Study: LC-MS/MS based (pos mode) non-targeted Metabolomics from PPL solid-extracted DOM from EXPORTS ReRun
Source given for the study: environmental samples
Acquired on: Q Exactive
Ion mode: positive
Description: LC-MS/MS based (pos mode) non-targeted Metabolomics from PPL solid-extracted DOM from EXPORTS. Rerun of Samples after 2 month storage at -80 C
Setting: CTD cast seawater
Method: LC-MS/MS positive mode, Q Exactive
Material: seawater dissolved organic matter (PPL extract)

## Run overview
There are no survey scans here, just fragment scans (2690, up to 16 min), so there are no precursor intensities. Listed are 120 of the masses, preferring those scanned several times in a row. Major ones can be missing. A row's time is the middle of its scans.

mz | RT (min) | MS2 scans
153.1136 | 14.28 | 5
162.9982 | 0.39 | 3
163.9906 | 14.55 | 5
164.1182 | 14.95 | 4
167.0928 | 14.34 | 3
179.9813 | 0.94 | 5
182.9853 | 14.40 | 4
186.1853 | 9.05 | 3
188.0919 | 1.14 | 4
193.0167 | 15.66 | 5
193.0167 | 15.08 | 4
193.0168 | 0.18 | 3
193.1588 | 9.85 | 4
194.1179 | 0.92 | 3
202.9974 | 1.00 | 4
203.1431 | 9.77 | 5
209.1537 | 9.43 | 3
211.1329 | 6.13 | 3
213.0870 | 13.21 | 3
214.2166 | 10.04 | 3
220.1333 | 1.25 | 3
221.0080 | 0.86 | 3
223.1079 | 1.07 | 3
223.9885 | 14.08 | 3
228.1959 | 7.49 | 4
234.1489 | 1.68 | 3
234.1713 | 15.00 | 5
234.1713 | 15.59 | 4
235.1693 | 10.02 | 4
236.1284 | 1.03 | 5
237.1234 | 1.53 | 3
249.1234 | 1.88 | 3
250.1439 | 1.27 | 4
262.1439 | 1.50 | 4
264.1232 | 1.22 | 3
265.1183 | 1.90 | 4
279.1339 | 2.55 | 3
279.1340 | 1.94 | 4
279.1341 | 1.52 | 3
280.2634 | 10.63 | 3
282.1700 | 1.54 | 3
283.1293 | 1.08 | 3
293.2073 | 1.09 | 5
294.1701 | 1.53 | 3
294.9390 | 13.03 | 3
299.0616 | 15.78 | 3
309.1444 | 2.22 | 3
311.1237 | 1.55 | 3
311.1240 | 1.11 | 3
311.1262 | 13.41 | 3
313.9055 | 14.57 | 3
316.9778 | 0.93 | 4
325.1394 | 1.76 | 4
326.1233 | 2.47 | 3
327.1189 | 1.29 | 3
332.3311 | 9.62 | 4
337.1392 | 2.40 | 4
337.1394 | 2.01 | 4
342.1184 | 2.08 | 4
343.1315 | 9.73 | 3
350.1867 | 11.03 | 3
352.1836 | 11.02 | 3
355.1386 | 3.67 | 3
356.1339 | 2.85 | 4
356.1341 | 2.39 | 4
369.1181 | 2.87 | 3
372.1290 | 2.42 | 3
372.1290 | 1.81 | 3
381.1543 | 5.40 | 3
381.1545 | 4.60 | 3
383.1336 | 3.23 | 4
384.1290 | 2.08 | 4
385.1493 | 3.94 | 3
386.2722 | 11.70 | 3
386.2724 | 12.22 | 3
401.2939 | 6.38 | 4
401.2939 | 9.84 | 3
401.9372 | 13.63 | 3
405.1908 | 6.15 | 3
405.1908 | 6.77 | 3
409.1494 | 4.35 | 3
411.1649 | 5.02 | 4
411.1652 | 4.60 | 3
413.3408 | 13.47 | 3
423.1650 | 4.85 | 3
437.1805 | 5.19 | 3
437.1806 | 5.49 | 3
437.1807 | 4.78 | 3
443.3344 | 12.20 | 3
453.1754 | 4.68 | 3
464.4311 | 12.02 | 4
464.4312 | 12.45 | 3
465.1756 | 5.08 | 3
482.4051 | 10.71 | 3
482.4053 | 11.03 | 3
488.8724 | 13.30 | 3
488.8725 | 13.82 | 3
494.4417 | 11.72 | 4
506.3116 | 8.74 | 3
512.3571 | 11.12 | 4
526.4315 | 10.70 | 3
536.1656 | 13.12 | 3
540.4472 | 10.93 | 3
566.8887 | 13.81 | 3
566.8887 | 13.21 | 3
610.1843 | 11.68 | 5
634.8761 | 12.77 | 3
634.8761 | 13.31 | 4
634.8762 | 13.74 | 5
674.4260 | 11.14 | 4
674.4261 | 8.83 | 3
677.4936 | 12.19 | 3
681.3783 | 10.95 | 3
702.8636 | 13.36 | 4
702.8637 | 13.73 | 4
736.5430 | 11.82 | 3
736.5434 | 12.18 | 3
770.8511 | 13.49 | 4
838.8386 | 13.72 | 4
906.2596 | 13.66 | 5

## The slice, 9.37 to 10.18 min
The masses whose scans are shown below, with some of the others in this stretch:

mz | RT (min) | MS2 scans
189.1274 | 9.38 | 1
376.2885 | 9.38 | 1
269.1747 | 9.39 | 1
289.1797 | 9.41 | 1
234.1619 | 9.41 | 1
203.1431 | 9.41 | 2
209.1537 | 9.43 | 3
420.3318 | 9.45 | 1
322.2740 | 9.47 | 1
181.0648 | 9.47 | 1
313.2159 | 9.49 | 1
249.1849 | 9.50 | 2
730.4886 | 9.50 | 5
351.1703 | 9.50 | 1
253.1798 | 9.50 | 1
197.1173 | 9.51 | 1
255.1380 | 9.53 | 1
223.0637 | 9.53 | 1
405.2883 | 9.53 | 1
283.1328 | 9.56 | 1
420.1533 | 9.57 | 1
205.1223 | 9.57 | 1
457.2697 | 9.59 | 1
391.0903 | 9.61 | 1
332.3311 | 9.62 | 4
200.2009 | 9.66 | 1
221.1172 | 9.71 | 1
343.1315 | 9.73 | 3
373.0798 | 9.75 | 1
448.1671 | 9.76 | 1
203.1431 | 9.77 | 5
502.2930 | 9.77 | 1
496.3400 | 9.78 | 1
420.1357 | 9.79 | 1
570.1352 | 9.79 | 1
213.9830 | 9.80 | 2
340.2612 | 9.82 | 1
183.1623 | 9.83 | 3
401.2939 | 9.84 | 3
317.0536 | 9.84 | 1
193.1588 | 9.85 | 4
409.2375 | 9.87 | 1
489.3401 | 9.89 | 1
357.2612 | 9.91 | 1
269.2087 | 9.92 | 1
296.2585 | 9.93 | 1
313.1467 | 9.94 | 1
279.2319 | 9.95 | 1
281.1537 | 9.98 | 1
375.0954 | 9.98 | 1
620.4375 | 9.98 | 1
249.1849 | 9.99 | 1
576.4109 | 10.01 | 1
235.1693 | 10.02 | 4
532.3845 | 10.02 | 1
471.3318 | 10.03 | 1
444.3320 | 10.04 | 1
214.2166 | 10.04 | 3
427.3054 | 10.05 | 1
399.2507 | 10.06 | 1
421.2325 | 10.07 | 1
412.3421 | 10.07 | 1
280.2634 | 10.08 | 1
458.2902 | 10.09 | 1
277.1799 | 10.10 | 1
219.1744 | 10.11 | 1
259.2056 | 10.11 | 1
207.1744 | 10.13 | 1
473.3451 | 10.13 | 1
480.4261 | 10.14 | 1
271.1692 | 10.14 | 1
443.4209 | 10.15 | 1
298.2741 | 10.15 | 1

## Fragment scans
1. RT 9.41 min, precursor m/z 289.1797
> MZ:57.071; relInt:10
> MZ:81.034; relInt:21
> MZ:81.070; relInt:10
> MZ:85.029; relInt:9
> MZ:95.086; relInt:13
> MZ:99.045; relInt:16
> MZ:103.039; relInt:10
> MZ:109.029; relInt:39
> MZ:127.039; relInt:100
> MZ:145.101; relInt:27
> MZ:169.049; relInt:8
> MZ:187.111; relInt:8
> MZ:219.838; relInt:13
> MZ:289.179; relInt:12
Composition C18H25O3+; not identified further.
Assigned peaks:
  57.071 C4H9+
  81.034 C5H5O+
  81.070 C6H9+
  85.029 C4H5O2+
  95.086 C7H11+ (loss of C11H14O3)
  99.045 C5H7O2+ (loss of C13H18O)
  103.039 C4H7O3+ (loss of C14H18)
  109.029 C6H5O2+ (loss of C12H20O)
  127.039 C6H7O3+ (loss of C12H18)
  145.101 C11H13+ (loss of C7H12O3)
  187.111 C13H15O+ (loss of C5H10O2)
  289.179 C18H25O3+ precursor

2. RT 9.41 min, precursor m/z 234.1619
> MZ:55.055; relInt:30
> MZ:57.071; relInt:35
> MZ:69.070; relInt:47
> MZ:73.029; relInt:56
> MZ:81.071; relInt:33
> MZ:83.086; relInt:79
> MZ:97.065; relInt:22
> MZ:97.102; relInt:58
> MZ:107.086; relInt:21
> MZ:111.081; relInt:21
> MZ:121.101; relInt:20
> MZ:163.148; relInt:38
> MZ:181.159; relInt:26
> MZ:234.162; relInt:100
Ion formula probably C12H25ClNO+.
Ranked candidates for C12H24ClNO [M+H]+:
  12-chlorododecanamide, NC(=O)CCCCCCCCCCCCl (0.37)
  something else (0.63)
Assigned peaks:
  55.055 C4H7+ (loss of C8H18ClNO)
  57.071 C4H9+ (loss of C8H16ClNO)
  69.070 C5H9+ (loss of C7H16ClNO)
  81.071 C6H9+
  83.086 C6H11+ (loss of C6H14ClNO)
  97.065 C6H9O+
  97.102 C7H13+ (loss of C5H12ClNO)
  107.086 C8H11+
  111.081 C7H11O+
  121.101 C9H13+
  234.162 C12H25ClNO+ precursor

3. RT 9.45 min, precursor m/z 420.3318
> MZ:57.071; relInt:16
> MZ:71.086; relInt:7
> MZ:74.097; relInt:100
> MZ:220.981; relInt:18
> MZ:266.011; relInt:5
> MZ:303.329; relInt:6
Ion formula probably C22H46NO6+.
Assigned peaks:
  57.071 C4H9+
  71.086 C5H11+
  74.097 C4H12N+

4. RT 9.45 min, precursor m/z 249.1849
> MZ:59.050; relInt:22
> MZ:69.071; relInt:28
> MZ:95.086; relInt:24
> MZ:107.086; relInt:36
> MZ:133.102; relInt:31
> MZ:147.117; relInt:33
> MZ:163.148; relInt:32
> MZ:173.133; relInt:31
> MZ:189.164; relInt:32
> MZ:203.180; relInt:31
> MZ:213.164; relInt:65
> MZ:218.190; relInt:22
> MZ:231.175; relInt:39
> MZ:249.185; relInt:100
Composition C16H25O2+; not identified further.
Assigned peaks:
  59.050 C3H7O+ (loss of C13H18O)
  69.071 C5H9+ (loss of C11H16O2)
  95.086 C7H11+ (loss of C9H14O2)
  107.086 C8H11+ (loss of C8H14O2)
  133.102 C10H13+ (loss of C6H12O2)
  147.117 C11H15+ (loss of C5H10O2)
  163.148 C12H19+ (loss of C4H6O2)
  173.133 C13H17+ (loss of C3H8O2)
  189.164 C14H21+ (loss of C2H4O2)
  203.180 C15H23+ (loss of CH2O2)
  213.164 C16H21+ (loss of 2 H2O)
  231.175 C16H23O+ (loss of H2O)
  249.185 C16H25O2+ precursor

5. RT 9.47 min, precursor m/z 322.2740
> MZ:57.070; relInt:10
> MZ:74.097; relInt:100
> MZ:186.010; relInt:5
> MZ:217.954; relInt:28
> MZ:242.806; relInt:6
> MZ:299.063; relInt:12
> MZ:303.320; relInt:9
Composition C20H36NO2+; not identified further. A better scan would help confirm this.
Assigned peaks:
  57.070 C4H9+
  74.097 C4H12N+

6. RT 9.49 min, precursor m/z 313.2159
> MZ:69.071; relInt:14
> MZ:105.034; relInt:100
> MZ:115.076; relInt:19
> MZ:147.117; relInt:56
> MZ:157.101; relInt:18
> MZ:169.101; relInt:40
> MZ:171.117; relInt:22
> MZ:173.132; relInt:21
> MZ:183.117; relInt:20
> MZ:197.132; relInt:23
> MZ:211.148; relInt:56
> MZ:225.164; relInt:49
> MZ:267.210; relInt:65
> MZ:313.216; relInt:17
Composition C21H29O2+; not identified further.
Assigned peaks:
  69.071 C5H9+
  105.034 C7H5O+
  115.076 C6H11O2+ (loss of C15H18)
  147.117 C11H15+ (loss of C10H14O2)
  157.101 C12H13+ (loss of C9H16O2)
  169.101 C13H13+ (loss of C8H16O2)
  171.117 C13H15+ (loss of C8H14O2)
  173.132 C13H17+ (loss of C8H12O2)
  183.117 C14H15+ (loss of C7H14O2)
  197.132 C15H17+ (loss of C6H12O2)
  225.164 C17H21+ (loss of C4H8O2)
  313.216 C21H29O2+ precursor

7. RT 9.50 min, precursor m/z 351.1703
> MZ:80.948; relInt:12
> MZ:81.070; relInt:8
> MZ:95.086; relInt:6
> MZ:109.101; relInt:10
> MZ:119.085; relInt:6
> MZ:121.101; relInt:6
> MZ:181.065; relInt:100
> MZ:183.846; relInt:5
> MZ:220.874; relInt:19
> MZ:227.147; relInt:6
Composition C21H23N2O3+; not identified further.
Assigned peaks:
  81.070 C6H9+
  95.086 C7H11+
  109.101 C8H13+
  119.085 C9H11+
  121.101 C9H13+
  181.065 C13H9O+ (loss of C8H14N2O2)

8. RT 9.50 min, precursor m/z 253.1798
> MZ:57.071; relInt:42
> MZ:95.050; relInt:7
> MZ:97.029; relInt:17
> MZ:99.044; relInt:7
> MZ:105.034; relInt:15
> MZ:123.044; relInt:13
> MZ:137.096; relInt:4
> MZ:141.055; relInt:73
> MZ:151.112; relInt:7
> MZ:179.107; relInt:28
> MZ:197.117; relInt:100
C15H25O3+; most likely C15H24O3 as [M+H]+. No structure assigned.
Ranked candidates for C15H24O3 [M+H]+:
  5,7-ditert-butyl-8-oxabicyclo[3.2.1]octane-3,6-dione, CC(C)(C)C1C(=O)C2(C(C)(C)C)CC(=O)CC1O2 (0.09)
  CC(C)(C)CC(=O)C=CC=CC(=O)OC(C)(C)C (in silico) (0.04)
  something else (0.87)
Assigned peaks:
  57.071 C4H9+ (loss of C11H16O3)
  95.050 C6H7O+ (loss of C9H18O2)
  97.029 C5H5O2+ (loss of C10H20O)
  99.044 C5H7O2+ (loss of C10H18O)
  105.034 C7H5O+
  123.044 C7H7O2+ (loss of C8H18O)
  137.096 C9H13O+ (loss of C6H12O2)
  141.055 C7H9O3+ (loss of C8H16)
  151.112 C10H15O+ (loss of C5H10O2)
  179.107 C11H15O2+ (loss of C4H10O)
  197.117 C11H17O3+ (loss of C4H8)

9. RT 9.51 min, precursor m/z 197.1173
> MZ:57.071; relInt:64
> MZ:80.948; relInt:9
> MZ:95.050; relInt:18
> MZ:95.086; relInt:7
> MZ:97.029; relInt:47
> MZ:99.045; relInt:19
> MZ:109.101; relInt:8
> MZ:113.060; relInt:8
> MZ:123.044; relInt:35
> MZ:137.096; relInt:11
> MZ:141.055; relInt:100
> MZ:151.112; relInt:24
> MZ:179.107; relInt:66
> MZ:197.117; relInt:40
C11H17O3+; most likely C11H16O3 as [M+H]+. No structure assigned.
Assigned peaks:
  57.071 C4H9+ (loss of C7H8O3)
  95.050 C6H7O+ (loss of C5H10O2)
  95.086 C7H11+ (loss of C4H6O3)
  97.029 C5H5O2+ (loss of C6H12O)
  99.045 C5H7O2+ (loss of C6H10O)
  109.101 C8H13+ (loss of C3H4O3)
  113.060 C6H9O2+ (loss of C5H8O)
  123.044 C7H7O2+ (loss of C4H10O)
  137.096 C9H13O+ (loss of C2H4O2)
  141.055 C7H9O3+ (loss of C4H8)
  151.112 C10H15O+ (loss of CH2O2)
  179.107 C11H15O2+ (loss of H2O)
  197.117 C11H17O3+ precursor

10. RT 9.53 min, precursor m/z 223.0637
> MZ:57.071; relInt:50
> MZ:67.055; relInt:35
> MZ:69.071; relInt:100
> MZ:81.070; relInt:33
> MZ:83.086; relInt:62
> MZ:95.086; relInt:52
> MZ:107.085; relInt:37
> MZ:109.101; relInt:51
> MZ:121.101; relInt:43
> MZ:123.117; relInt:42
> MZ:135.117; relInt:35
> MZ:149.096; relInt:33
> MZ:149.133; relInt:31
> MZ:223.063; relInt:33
Low-mass fragments fit 107.085 C8H11+, 95.086 C7H11+, 83.086 C6H11+, 81.070 C6H9+, 69.071 C5H9+, 67.055 C5H7+, 57.071 C4H9+.

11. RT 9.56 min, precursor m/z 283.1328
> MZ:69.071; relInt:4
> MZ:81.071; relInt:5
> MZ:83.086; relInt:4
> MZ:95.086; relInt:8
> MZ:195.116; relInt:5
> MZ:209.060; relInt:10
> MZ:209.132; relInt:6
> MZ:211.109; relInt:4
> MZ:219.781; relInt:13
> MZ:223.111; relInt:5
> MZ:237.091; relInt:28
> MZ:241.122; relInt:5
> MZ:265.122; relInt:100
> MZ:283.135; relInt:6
C18H19O3+; most likely C18H18O3 as [M+H]+. No structure assigned.
Assigned peaks:
  69.071 C5H9+
  81.071 C6H9+
  83.086 C6H11+
  95.086 C7H11+ (loss of C11H8O3)
  209.060 C14H9O2+ (loss of C4H10O)
  237.091 C16H13O2+ (loss of C2H6O)
  241.122 C16H17O2+ (loss of C2H2O)
  265.122 C18H17O2+ (loss of H2O)
  283.135 C18H19O3+ precursor

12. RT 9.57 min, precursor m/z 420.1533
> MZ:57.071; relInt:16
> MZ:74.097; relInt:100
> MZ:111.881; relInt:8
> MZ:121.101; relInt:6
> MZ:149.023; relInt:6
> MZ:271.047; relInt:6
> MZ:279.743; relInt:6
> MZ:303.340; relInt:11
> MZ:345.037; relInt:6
Low-mass fragments fit 149.023 C8H5O3+, 74.097 C4H12N+.

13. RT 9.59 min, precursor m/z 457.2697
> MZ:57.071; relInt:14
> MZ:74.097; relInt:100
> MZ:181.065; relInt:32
Formula candidates: C26H37N2O5+, score 0.82. Top candidate: [M+H]+ of C26H36N2O5. Under C26H37N2O5+: peaks explained: 181.065 C13H9O+, 74.097 C4H12N+, 57.071 C4H9+.

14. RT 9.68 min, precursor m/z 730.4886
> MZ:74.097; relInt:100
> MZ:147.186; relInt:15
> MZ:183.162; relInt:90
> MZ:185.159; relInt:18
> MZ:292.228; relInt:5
Formula candidates: C42H68NO9+, score 0.61. Top candidate: [M+H]+ of C42H67NO9. Under C42H68NO9+: assigned ions: 292.228 C18H30NO2+, 74.097 C4H12N+.

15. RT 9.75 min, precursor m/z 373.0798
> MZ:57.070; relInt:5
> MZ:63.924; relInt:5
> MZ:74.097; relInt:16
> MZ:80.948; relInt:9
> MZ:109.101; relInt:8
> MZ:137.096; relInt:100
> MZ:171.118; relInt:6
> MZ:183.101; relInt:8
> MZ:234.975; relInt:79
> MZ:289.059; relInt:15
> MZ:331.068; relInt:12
Ion formula probably C20H22BrO2+. This ion alone may not settle the call.
Assigned peaks:
  57.070 C4H9+
  109.101 C8H13+
  137.096 C9H13O+
  171.118 C13H15+
  234.975 C11H8BrO+ (loss of C9H14O)
  289.059 C16H18Br+ (loss of C4H4O2)

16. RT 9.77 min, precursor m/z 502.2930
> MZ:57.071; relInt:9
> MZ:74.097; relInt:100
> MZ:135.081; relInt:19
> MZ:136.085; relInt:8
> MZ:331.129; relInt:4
Low-mass fragments fit 135.081 C9H11O+, 74.097 C4H12N+.

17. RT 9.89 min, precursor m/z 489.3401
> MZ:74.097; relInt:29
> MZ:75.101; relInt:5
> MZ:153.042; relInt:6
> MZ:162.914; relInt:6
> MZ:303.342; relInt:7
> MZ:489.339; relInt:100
Ion formula probably C24H50NaO8+. This ion alone may not settle the call.

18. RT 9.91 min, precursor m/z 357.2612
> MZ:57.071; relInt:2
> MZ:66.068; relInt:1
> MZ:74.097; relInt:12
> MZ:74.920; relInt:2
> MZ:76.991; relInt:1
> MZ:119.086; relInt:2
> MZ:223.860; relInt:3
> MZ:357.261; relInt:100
Composition C18H38NaO5+; not identified further. This ion alone may not settle the call.

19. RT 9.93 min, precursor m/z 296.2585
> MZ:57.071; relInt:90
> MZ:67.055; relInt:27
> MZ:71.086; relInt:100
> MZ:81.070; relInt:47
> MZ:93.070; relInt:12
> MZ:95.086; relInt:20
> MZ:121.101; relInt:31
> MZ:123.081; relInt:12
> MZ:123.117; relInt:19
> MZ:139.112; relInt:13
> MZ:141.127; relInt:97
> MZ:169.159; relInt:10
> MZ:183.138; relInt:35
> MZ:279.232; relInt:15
C18H34NO2+; most likely C18H30O2 as [M+NH4]+. No structure assigned.
Assigned peaks:
  57.071 C4H9+
  67.055 C5H7+
  71.086 C5H11+
  81.070 C6H9+
  93.070 C7H9+
  95.086 C7H11+
  121.101 C9H13+ (loss of C9H21NO2)
  123.081 C8H11O+ (loss of C10H23NO)
  123.117 C9H15+ (loss of C9H19NO2)
  139.112 C9H15O+ (loss of C9H19NO)
  141.127 C9H17O+ (loss of C9H17NO)
  169.159 C11H21O+ (loss of C7H13NO)
  183.138 C11H19O2+ (loss of C7H15N)
  279.232 C18H31O2+ (loss of NH3)

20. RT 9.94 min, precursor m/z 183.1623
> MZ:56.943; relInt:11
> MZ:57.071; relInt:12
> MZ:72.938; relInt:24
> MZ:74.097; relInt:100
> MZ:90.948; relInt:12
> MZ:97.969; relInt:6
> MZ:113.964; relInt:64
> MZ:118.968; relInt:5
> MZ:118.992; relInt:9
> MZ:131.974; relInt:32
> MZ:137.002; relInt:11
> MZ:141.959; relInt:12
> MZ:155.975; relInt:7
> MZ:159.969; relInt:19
Low-mass fragments fit 74.097 C4H12N+.

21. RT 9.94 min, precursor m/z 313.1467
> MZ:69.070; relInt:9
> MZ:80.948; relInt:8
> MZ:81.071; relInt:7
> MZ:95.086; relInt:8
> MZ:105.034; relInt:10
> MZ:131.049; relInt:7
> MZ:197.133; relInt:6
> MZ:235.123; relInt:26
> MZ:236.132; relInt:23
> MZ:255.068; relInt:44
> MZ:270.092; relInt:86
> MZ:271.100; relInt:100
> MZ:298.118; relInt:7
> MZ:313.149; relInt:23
Ion formula probably C19H22ClN2+.
Assigned peaks:
  69.070 C5H9+
  81.071 C6H9+
  95.086 C7H11+
  197.133 C15H17+ (loss of C4H5ClN2)
  235.123 C16H15N2+ (loss of C3H7Cl)
  236.132 C16H16N2+•
  255.068 C15H12ClN2+ (loss of C4H10)
  271.100 C16H16ClN2+ (loss of C3H6)
  313.149 C19H22ClN2+ precursor

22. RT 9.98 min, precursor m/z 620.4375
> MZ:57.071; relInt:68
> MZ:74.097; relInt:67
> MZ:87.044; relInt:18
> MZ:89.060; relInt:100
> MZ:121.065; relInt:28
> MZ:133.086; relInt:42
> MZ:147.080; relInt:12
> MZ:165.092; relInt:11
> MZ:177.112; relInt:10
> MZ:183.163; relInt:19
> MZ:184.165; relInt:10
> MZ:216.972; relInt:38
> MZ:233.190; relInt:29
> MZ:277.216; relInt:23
Composition C32H62NO10+; not identified further. A better scan would help confirm this.
Assigned peaks:
  57.071 C4H9+
  87.044 C4H7O2+
  89.060 C4H9O2+
  121.065 C8H9O+
  133.086 C6H13O3+
  165.092 C10H13O2+
  177.112 C8H17O4+
  233.190 C16H25O+

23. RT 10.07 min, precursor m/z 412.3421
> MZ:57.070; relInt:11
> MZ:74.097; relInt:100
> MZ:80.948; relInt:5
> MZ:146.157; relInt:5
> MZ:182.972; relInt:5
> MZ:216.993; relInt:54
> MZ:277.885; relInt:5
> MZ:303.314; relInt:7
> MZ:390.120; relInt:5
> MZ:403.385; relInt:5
Composition C24H46NO4+; not identified further. A better scan would help confirm this.
Assigned peaks:
  57.070 C4H9+
  74.097 C4H12N+

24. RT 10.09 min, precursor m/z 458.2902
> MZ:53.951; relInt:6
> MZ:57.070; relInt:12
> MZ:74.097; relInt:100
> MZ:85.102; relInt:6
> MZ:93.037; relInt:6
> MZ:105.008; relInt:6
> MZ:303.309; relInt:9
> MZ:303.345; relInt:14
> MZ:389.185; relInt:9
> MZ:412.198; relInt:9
Formula candidates: C27H40NO5+, score 0.28. Low-mass fragments fit 74.097 C4H12N+, 57.070 C4H9+.

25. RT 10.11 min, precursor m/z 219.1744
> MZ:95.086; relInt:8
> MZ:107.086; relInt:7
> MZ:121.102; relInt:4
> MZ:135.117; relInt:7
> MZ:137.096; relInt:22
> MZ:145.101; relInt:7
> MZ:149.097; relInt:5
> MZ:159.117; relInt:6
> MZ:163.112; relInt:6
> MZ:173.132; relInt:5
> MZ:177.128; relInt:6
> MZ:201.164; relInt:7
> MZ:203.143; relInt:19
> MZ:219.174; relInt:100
Formula candidates: C15H23O+, score 0.97. Under C15H23O+: fragment formulas: 203.143 C14H19O+, 201.164 C15H21+, 177.128 C12H17O+, 173.132 C13H17+, 163.112 C11H15O+, 159.117 C12H15+, 149.097 C10H13O+, 145.101 C11H13+, 137.096 C9H13O+, 135.117 C10H15+, 121.102 C9H13+, 107.086 C8H11+, 95.086 C7H11+. Mass differences fit H2O to 201.164, C3H6 to 177.128, C2H6O to 173.132, C4H8 to 163.112.

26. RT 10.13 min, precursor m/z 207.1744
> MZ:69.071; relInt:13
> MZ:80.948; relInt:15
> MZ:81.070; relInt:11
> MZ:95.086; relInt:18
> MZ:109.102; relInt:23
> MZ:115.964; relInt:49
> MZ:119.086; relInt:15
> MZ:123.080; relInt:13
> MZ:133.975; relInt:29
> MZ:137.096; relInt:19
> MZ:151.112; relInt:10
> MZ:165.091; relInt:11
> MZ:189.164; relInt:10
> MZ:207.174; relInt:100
C14H23O+; most likely C14H22O as [M+H]+. No structure assigned.
Assigned peaks:
  69.071 C5H9+ (loss of C9H14O)
  81.070 C6H9+ (loss of C8H14O)
  95.086 C7H11+ (loss of C7H12O)
  109.102 C8H13+ (loss of C6H10O)
  119.086 C9H11+ (loss of C5H12O)
  123.080 C8H11O+ (loss of C6H12)
  137.096 C9H13O+ (loss of C5H10)
  151.112 C10H15O+ (loss of C4H8)
  189.164 C14H21+ (loss of H2O)
  207.174 C14H23O+ precursor

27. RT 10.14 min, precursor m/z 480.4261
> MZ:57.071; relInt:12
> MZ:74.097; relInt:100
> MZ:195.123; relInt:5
Ion formula probably C26H58NO6+. A better scan would help confirm this.
Assigned peaks:
  57.071 C4H9+
  195.123 C8H19O5+

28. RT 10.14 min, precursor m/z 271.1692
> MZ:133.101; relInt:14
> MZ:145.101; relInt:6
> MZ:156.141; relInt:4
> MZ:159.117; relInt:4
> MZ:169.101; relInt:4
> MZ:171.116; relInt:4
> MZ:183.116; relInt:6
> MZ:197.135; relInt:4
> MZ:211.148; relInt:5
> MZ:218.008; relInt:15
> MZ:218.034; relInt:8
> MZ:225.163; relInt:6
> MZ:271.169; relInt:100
Ion formula probably C18H23O2+.

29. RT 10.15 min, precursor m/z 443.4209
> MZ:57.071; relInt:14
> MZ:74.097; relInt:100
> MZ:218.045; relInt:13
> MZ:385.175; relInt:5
Formula candidates: C26H55N2O3+, score 0.46. Low-mass fragments fit 74.097 C4H12N+.

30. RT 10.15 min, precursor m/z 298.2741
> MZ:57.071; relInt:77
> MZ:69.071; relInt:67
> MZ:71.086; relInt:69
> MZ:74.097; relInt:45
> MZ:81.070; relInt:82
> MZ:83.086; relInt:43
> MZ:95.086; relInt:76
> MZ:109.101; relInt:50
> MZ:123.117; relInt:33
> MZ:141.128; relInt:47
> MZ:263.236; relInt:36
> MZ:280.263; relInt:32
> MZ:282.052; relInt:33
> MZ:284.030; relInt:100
Composition C18H36NO2+; not identified further. Likely class: Fatty Acyls.
Assigned peaks:
  57.071 C4H9+
  69.071 C5H9+
  71.086 C5H11+
  81.070 C6H9+
  83.086 C6H11+
  95.086 C7H11+
  109.101 C8H13+ (loss of C10H23NO2)
  123.117 C9H15+ (loss of C9H21NO2)
  141.128 C9H17O+ (loss of C9H19NO)

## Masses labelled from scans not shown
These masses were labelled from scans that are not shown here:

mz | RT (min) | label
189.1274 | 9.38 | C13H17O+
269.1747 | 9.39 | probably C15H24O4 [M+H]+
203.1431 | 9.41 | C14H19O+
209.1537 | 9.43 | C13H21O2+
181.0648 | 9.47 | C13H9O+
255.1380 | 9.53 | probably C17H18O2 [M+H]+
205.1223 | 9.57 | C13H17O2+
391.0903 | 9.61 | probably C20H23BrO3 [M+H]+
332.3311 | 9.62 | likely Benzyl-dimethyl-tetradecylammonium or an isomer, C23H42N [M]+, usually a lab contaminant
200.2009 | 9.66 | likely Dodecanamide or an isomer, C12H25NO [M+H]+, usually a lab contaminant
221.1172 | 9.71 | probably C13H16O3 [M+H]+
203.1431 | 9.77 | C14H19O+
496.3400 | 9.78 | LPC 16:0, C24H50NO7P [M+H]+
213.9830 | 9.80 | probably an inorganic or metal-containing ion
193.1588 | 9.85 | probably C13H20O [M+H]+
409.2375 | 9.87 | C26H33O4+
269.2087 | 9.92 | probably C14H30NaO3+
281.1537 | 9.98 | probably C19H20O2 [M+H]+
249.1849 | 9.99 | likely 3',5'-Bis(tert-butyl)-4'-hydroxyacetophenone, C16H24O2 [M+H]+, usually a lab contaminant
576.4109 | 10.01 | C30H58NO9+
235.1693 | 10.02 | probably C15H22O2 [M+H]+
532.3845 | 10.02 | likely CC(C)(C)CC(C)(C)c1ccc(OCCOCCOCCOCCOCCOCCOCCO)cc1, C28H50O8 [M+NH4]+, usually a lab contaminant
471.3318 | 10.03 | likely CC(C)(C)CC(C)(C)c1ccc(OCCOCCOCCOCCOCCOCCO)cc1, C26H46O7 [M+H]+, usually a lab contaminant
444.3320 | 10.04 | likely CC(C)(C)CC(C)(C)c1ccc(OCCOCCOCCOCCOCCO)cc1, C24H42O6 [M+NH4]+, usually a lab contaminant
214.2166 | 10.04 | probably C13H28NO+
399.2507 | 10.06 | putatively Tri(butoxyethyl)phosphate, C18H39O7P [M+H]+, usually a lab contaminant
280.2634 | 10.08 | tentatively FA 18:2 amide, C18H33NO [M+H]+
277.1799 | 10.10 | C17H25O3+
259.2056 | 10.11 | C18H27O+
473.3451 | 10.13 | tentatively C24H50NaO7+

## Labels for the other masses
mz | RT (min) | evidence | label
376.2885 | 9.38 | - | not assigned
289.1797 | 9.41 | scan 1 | C18H25O3+
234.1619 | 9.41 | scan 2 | tentatively C12H25ClNO+
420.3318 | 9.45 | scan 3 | tentatively C22H46NO6+
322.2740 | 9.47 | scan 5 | probably C20H36NO2+
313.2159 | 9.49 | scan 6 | C21H29O2+
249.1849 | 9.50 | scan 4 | C16H25O2+
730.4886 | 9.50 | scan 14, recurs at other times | not assigned (perhaps background, or a peak's tail)
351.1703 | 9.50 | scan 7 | C21H23N2O3+
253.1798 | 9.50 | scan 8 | probably C15H24O3 [M+H]+
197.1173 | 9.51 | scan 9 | probably C11H16O3 [M+H]+
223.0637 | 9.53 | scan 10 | not assigned
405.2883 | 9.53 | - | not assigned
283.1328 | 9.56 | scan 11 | probably C18H18O3 [M+H]+
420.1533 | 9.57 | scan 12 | not assigned
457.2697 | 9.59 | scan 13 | not assigned
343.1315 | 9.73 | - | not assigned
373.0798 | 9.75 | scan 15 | tentatively C20H22BrO2+
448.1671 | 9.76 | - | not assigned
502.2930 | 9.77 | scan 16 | not assigned
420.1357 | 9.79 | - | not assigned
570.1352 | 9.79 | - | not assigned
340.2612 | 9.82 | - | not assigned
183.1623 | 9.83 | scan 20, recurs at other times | not assigned (perhaps background, or a peak's tail)
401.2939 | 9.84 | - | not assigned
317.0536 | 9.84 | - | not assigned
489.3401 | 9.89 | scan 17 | tentatively C24H50NaO8+
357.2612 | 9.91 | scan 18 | probably C18H38NaO5+
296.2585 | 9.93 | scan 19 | probably C18H30O2 [M+NH4]+
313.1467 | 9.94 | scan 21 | tentatively C19H22ClN2+
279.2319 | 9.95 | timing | probably [M+H]+ of the molecule that gives 296.2585 (C18H30O2)
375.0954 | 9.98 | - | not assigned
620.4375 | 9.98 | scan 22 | probably C32H62NO10+
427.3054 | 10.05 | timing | probably [M+H]+ of the molecule that gives 444.3320 (likely CC(C)(C)CC(C)(C)c1ccc(OCCOCCOCCOCCOCCO)cc1), usually a lab contaminant
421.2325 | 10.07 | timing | probably [M+Na]+ of the molecule that gives 399.2507 (putatively Tri(butoxyethyl)phosphate), usually a lab contaminant
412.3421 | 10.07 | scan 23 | probably C24H46NO4+
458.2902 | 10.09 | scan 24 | not assigned
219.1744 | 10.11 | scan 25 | not assigned
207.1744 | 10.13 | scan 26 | probably C14H22O [M+H]+
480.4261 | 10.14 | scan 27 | tentatively C26H58NO6+
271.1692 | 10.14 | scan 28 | tentatively C18H23O2+
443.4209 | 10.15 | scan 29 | not assigned
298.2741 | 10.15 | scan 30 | C18H36NO2+

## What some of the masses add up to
- At 9.93 min, 2 masses probably come from one molecule, C18H30O2: 296.2585 [M+NH4]+ and 279.2319 [M+H]+.
- At 10.04 min, 2 masses probably come from one molecule, likely CC(C)(C)CC(C)(C)c1ccc(OCCOCCOCCOCCOCCO)cc1 (C24H42O6), usually a lab contaminant: 444.3320 [M+NH4]+ and 427.3054 [M+H]+.
- At 10.06 min, 2 masses probably come from one molecule, putatively Tri(butoxyethyl)phosphate (C18H39O7P), usually a lab contaminant: 399.2507 [M+H]+ and 421.2325 [M+Na]+.